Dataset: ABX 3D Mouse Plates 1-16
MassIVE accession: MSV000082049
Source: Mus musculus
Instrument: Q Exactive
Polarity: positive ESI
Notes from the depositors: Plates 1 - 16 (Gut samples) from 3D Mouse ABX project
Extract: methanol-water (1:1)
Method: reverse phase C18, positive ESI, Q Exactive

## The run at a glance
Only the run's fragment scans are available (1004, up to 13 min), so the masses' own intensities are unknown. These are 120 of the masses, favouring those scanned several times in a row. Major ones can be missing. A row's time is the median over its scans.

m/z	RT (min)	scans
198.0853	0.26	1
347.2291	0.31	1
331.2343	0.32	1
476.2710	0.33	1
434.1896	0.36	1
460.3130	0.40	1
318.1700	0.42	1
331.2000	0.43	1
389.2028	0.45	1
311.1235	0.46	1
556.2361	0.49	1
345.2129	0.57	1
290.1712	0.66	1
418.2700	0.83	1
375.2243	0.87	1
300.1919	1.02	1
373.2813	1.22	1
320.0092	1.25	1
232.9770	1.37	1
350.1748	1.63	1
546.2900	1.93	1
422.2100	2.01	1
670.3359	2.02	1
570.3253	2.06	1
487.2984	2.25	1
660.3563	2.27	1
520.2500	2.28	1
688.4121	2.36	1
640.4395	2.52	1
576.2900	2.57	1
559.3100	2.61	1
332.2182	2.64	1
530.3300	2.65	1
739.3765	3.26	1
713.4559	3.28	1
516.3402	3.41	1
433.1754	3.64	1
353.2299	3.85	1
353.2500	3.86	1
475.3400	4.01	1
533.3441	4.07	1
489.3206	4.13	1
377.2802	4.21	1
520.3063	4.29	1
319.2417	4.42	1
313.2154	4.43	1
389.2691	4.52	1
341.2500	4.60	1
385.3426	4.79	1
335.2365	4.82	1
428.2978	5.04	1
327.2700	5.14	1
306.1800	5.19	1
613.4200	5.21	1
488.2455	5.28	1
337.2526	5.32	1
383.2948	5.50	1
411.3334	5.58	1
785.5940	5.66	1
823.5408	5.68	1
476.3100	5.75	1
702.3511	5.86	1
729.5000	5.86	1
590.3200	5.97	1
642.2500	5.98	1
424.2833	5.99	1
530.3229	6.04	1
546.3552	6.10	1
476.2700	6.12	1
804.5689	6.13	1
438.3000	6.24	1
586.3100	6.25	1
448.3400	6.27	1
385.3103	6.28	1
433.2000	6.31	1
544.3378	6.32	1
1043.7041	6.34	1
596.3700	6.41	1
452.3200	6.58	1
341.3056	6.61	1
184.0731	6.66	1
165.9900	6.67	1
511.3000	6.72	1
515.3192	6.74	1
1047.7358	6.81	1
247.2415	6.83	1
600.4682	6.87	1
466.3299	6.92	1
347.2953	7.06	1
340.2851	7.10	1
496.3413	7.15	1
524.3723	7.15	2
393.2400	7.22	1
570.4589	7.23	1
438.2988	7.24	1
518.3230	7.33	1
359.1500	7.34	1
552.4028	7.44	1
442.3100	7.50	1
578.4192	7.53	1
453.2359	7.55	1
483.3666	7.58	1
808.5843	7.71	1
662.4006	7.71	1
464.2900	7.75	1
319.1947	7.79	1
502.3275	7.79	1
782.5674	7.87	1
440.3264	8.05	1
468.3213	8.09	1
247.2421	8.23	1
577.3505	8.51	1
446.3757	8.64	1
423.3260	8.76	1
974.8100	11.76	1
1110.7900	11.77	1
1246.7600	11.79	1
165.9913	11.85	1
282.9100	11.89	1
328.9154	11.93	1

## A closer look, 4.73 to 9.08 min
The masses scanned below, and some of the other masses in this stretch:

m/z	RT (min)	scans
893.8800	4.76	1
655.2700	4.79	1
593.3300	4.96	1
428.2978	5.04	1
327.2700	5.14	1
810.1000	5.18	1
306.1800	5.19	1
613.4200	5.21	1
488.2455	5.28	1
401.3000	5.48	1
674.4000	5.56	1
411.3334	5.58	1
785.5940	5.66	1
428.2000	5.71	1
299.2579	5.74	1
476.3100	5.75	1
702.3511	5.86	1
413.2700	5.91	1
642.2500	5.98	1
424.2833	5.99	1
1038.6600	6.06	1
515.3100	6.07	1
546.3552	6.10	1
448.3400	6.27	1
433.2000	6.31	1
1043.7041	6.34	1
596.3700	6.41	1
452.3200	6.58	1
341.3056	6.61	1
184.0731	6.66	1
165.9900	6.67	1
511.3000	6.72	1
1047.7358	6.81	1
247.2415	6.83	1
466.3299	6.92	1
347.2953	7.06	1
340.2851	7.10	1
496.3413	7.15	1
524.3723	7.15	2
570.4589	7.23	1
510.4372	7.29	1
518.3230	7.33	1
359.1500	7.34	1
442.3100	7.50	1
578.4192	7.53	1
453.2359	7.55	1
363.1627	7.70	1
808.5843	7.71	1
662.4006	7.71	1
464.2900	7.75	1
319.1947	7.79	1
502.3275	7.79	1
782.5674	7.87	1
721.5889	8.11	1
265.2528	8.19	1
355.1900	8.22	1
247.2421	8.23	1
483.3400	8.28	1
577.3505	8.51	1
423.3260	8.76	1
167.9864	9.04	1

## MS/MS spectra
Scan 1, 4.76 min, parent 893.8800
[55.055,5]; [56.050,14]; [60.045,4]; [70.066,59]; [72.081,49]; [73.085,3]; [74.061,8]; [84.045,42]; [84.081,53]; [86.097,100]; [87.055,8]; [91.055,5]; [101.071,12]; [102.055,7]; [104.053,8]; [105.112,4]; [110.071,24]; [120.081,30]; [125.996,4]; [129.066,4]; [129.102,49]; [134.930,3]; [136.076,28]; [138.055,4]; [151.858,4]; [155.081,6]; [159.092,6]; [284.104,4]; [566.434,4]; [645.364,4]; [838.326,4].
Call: By mass alone: 159.092 C10H11N2+, 136.076 C8H10NO+, 120.081 C8H10N+, 110.071 C5H8N3+, 102.055 C4H8NO2+, 101.071 C4H9N2O+, 87.055 C3H7N2O+, 86.097 C5H12N+, 84.081 C5H10N+, 84.045 C4H6NO+, 74.061 C3H8NO+, 72.081 C4H10N+, 70.066 C4H8N+, 56.050 C3H6N+. Formula: undetermined. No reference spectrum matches.

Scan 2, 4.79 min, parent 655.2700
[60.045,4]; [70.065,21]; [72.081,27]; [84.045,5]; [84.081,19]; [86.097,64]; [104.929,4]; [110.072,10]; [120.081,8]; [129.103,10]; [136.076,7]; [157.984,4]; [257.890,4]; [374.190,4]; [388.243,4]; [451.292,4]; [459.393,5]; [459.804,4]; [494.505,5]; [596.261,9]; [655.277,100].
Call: By mass alone: 129.103 C6H13N2O+, 120.081 C8H10N+, 110.072 C5H8N3+, 86.097 C5H12N+, 84.081 C5H10N+, 84.045 C4H6NO+, 72.081 C4H10N+, 70.065 C4H8N+, 60.045 C2H6NO+. Formula: undetermined. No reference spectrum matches.

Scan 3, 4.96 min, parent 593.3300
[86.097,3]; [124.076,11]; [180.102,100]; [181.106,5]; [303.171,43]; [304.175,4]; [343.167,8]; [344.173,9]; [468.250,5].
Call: [M+H]+ of C33H44N4O6, probably Urobilinogen, CCC1=C(C)C(Cc2[nH]c(Cc3[nH]c(CC4NC(=O)C(C)=C4CC)c(C)c3CCC(=O)O)c(CCC(=O)O)c2C)NC1=O. Confidence 0.70. Likely class: Tetrapyrroles and derivatives.
Peaks:
  124.076: C7H10NO+
  180.102: C10H14NO2+
  303.171: C17H23N2O3+
  343.167: C19H23N2O4+
  468.250: C26H34N3O5+
Ranked candidates for C33H44N4O6 [M+H]+:
  Urobilinogen, CCC1=C(C)C(Cc2[nH]c(Cc3[nH]c(CC4NC(=O)C(C)=C4CC)c(C)c3CCC(=O)O)c(CCC(=O)O)c2C)NC1=O: 0.70
  CCC1=C(C)C(Cc2[nH]c(Cc3[nH]c(CC4NC(=O)C(CC)=C4C)c(C)c3CCC(=O)O)c(CCC(=O)O)c2C)NC1=O: 0.06
  other: 0.24

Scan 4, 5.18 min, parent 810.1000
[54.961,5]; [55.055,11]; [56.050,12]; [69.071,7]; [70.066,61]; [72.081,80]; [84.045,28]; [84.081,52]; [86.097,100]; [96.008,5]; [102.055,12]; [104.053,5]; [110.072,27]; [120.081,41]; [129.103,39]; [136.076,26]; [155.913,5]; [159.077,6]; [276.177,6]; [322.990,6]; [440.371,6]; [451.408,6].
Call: By mass alone: 136.076 C8H10NO+, 129.103 C6H13N2O+, 120.081 C8H10N+, 110.072 C5H8N3+, 102.055 C4H8NO2+, 86.097 C5H12N+, 84.081 C5H10N+, 84.045 C4H6NO+, 72.081 C4H10N+, 70.066 C4H8N+, 69.071 C5H9+, 56.050 C3H6N+, 55.055 C4H7+. Formula: undetermined. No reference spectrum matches.

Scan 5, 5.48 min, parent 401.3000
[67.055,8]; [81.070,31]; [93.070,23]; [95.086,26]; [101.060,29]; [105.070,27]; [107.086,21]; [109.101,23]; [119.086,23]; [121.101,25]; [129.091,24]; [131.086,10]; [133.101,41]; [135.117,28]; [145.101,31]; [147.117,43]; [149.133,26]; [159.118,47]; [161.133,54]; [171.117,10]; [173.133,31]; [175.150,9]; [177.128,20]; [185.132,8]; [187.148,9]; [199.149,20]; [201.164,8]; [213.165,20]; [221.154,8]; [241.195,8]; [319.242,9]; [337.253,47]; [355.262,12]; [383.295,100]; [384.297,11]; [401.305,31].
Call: By mass alone: 173.133 C13H17+, 171.117 C13H15+, 161.133 C12H17+, 159.118 C12H15+, 149.133 C11H17+, 147.117 C11H15+, 145.101 C11H13+, 135.117 C10H15+, 133.101 C10H13+, 131.086 C10H11+, 121.101 C9H13+, 119.086 C9H11+, 109.101 C8H13+, 107.086 C8H11+, 105.070 C8H9+, 101.060 C5H9O2+, 95.086 C7H11+, 93.070 C7H9+, 81.070 C6H9+, 67.055 C5H7+. Formula: undetermined. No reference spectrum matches.

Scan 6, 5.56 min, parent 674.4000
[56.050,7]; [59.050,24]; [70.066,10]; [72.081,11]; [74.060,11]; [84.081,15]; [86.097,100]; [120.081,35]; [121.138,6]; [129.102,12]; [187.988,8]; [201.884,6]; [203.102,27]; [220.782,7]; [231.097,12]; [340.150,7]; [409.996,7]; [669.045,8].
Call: By mass alone: 120.081 C8H10N+, 86.097 C5H12N+, 84.081 C5H10N+, 74.060 C3H8NO+, 72.081 C4H10N+, 70.066 C4H8N+, 59.050 C3H7O+, 56.050 C3H6N+. Formula: undetermined. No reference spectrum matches.

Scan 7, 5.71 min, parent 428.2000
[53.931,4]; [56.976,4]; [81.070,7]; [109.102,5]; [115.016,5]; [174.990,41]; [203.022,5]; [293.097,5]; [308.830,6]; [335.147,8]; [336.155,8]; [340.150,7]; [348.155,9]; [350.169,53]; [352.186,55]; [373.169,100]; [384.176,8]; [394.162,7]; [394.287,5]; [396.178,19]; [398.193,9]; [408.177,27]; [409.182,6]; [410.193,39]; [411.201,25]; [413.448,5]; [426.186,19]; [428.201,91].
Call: By mass alone: 109.102 C8H13+, 81.070 C6H9+. Formula: undetermined. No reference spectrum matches.

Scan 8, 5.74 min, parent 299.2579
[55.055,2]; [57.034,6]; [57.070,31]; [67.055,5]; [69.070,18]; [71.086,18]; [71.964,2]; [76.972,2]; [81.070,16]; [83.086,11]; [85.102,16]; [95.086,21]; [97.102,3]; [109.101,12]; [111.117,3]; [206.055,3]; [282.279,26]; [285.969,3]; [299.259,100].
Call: A weak lead: MG 15:0, C18H36O4, [M+H-H2O]+. Confidence 0.51.
Peaks:
  55.055: C4H7+
  57.034: C3H5O+
  57.070: C4H9+
  67.055: C5H7+
  69.070: C5H9+
  71.086: C5H11+
  81.070: C6H9+
  83.086: C6H11+
  85.102: C6H13+
  95.086: C7H11+
  97.102: C7H13+
  109.101: C8H13+
  111.117: C8H15+
  299.259: precursor

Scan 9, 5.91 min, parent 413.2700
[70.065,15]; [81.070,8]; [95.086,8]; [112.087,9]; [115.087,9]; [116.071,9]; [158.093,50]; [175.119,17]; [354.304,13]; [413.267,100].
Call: By mass alone: 158.093 C6H12N3O2+, 116.071 C5H10NO2+, 115.087 C5H11N2O+, 112.087 C5H10N3+, 95.086 C7H11+, 81.070 C6H9+, 70.065 C4H8N+. Formula: undetermined. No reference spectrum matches.

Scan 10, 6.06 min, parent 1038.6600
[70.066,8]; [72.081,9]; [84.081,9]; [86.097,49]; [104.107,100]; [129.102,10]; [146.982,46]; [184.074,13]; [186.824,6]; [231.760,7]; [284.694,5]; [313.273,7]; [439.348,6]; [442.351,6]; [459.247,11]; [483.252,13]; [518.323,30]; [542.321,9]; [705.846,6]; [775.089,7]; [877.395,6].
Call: By mass alone: 104.107 C5H14NO+, 86.097 C5H12N+, 84.081 C5H10N+, 72.081 C4H10N+, 70.066 C4H8N+. Formula: undetermined. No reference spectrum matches.

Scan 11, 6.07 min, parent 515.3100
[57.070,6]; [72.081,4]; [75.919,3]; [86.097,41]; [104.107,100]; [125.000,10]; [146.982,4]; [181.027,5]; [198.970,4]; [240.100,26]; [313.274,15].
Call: Best ion formula, uncertain: C22H48N2O9P+. Another ion of the same compound would help confirm this. Confidence 0.79.
Peaks:
  57.070: C4H9+
  72.081: C4H10N+
  86.097: C5H12N+
  104.107: C5H14NO+
  125.000: C2H6O4P+
  181.027: C5H10O5P+
  240.100: C8H19NO5P+
  313.274: C19H37O3+

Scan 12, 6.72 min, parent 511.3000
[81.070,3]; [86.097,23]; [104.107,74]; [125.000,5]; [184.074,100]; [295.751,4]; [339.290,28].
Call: By mass alone: 104.107 C5H14NO+, 86.097 C5H12N+. Formula: undetermined. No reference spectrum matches.

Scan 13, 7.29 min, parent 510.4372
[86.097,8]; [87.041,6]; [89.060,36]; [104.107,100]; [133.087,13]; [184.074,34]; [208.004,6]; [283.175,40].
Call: By mass alone: 133.087 C6H13O3+, 104.107 C5H14NO+, 89.060 C4H9O2+, 86.097 C5H12N+. Formula: undetermined. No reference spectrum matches.

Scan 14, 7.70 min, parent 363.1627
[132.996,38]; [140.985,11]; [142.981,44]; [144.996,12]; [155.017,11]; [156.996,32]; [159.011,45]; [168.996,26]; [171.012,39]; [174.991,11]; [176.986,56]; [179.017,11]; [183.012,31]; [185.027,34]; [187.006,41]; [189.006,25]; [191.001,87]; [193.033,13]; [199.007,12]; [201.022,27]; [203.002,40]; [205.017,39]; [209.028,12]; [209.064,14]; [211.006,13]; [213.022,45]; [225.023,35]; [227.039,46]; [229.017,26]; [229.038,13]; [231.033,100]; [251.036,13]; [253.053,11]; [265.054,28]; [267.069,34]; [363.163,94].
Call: Ranked ion formulas (unconfirmed): C20H25ClFN2O+ 0.22. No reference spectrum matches.

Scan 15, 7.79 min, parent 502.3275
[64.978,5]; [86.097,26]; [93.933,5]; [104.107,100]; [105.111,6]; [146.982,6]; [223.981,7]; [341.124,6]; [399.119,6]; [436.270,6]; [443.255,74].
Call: C24H50NNaO6P+; most likely C24H50NO6P as [M+Na]+. No structure assigned. Confidence 0.98. Likely class: Glycerophospholipids.
Peaks:
  86.097: C5H12N+
  104.107: C5H14NO+
  146.982: C2H5NaO4P+
  443.255: C21H41NaO6P+ loss of C3H9N

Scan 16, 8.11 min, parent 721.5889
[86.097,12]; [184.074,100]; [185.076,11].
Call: C39H82N2O7P+; most likely C39H81N2O7P as [M+H]+. No structure assigned. Confidence 0.73.
Peaks:
  86.097: C5H12N+
  184.074: C5H15NO4P+

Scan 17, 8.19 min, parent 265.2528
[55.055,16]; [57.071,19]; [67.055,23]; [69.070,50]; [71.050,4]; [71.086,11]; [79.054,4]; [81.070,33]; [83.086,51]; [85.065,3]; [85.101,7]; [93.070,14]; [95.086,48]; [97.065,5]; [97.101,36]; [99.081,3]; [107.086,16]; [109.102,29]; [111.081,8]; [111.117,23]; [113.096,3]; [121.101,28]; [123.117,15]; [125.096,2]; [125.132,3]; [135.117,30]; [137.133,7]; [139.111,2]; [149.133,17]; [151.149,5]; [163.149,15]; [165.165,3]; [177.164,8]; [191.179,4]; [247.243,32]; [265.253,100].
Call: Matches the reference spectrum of FA 18:1: C18H34O2, ion [M+H-H2O]+. Belongs to fatty acid.
Peaks:
  55.055: C4H7+
  57.071: C4H9+
  67.055: C5H7+
  69.070: C5H9+
  71.050: C4H7O+
  71.086: C5H11+
  79.054: C6H7+
  81.070: C6H9+
  83.086: C6H11+
  85.065: C5H9O+
  85.101: C6H13+
  93.070: C7H9+
  95.086: C7H11+
  97.065: C6H9O+
  97.101: C7H13+
  99.081: C6H11O+
  107.086: C8H11+
  109.102: C8H13+
  111.081: C7H11O+
  111.117: C8H15+
  121.101: C9H13+
  123.117: C9H15+
  125.096: C8H13O+
  125.132: C9H17+
  135.117: C10H15+
  137.133: C10H17+
  139.111: C9H15O+
  149.133: C11H17+
  151.149: C11H19+
  163.149: C12H19+
  165.165: C12H21+
  177.164: C13H21+ loss of C5H12O
  191.179: C14H23+ loss of C4H10O
  247.243: C18H31+ loss of H2O
  265.253: precursor

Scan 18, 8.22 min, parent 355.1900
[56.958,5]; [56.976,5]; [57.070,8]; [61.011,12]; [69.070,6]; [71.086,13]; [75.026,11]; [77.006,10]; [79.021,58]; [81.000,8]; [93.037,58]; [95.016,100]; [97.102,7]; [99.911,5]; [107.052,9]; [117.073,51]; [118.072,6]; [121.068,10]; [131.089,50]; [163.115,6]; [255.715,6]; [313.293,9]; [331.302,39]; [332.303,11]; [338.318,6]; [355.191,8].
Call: By mass alone: 97.102 C7H13+, 71.086 C5H11+, 69.070 C5H9+, 57.070 C4H9+. Ranked ion formulas (unconfirmed): C14H31N2O6S+ 0.30. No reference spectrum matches.

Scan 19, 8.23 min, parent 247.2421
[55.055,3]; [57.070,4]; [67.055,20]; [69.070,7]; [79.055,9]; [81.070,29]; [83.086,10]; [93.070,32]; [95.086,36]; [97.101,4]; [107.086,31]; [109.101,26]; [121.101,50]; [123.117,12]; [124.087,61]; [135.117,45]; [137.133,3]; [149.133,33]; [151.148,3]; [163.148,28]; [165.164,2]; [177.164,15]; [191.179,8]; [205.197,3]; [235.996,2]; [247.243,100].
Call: Elutes with scan 17, and together they fit one molecule, C18H34O2, as [M+H-H2O]+ there and [M+H-2H2O]+ here. So this ion is probably C18H31+.
Peaks:
  55.055: C4H7+
  57.070: C4H9+
  67.055: C5H7+
  69.070: C5H9+
  79.055: C6H7+
  81.070: C6H9+
  83.086: C6H11+
  93.070: C7H9+
  95.086: C7H11+
  97.101: C7H13+
  107.086: C8H11+
  109.101: C8H13+
  121.101: C9H13+
  123.117: C9H15+
  135.117: C10H15+
  137.133: C10H17+
  149.133: C11H17+ loss of C7H14
  151.148: C11H19+ loss of C7H12
  163.148: C12H19+ loss of C6H12
  177.164: C13H21+ loss of C5H10
  191.179: C14H23+ loss of C4H8
  247.243: precursor

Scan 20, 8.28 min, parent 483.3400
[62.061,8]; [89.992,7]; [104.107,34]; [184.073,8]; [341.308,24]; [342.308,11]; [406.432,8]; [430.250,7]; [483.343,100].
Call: By mass alone: 104.107 C5H14NO+, 62.061 C2H8NO+. Formula: undetermined. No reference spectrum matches.

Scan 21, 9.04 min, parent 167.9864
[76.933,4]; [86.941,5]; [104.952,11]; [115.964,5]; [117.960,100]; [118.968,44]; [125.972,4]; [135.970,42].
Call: Likely inorganic or metal-containing ion. Confidence 0.80.

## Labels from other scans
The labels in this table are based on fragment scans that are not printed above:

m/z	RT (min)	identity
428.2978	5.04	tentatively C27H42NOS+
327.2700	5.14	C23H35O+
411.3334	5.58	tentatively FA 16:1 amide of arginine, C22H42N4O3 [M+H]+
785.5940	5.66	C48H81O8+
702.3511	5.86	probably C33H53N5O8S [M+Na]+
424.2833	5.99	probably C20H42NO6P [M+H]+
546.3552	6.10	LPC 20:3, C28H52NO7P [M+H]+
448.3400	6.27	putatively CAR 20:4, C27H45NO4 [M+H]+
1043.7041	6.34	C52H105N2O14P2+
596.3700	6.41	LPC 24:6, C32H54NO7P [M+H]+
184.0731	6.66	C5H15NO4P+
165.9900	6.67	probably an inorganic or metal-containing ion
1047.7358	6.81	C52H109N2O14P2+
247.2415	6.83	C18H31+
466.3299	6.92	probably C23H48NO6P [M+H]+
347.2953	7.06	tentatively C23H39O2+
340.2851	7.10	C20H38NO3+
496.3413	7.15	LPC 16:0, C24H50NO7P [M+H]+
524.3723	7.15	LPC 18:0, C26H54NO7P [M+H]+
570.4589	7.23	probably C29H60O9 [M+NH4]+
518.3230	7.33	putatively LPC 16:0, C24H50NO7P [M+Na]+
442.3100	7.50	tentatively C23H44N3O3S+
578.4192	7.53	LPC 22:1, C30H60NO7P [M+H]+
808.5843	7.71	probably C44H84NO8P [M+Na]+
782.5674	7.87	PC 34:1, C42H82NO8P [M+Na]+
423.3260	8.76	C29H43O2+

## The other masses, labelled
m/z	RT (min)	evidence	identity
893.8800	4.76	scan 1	unassigned
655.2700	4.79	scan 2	unassigned
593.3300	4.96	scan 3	likely Urobilinogen, C33H44N4O6 [M+H]+
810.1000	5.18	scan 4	unassigned
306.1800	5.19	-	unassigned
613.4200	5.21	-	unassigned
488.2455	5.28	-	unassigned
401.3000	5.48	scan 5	unassigned
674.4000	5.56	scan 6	unassigned
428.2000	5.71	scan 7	unassigned
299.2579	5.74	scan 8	tentatively MG 15:0, C18H36O4 [M+H-H2O]+
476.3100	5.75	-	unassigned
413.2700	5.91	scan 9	unassigned
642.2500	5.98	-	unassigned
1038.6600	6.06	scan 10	unassigned
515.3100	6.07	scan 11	tentatively C22H48N2O9P+
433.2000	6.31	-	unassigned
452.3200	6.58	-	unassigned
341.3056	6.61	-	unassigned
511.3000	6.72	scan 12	unassigned
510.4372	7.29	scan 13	unassigned
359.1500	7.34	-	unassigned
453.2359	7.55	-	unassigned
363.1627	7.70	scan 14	unassigned
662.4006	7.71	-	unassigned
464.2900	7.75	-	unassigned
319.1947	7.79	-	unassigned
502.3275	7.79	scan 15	probably C24H50NO6P [M+Na]+
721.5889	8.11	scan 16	probably C39H81N2O7P [M+H]+
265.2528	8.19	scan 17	putatively FA 18:1, C18H34O2 [M+H-H2O]+
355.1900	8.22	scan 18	unassigned
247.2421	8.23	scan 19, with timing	probably [M+H-2H2O]+ of the molecule that gives 265.2528 (putatively FA 18:1)
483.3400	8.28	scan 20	unassigned
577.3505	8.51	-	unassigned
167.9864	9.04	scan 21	probably an inorganic or metal-containing ion

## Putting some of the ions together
- At 8.19 min, 2 masses probably come from one molecule, putatively FA 18:1 (C18H34O2): 265.2528 [M+H-H2O]+ and 247.2421 [M+H-2H2O]+.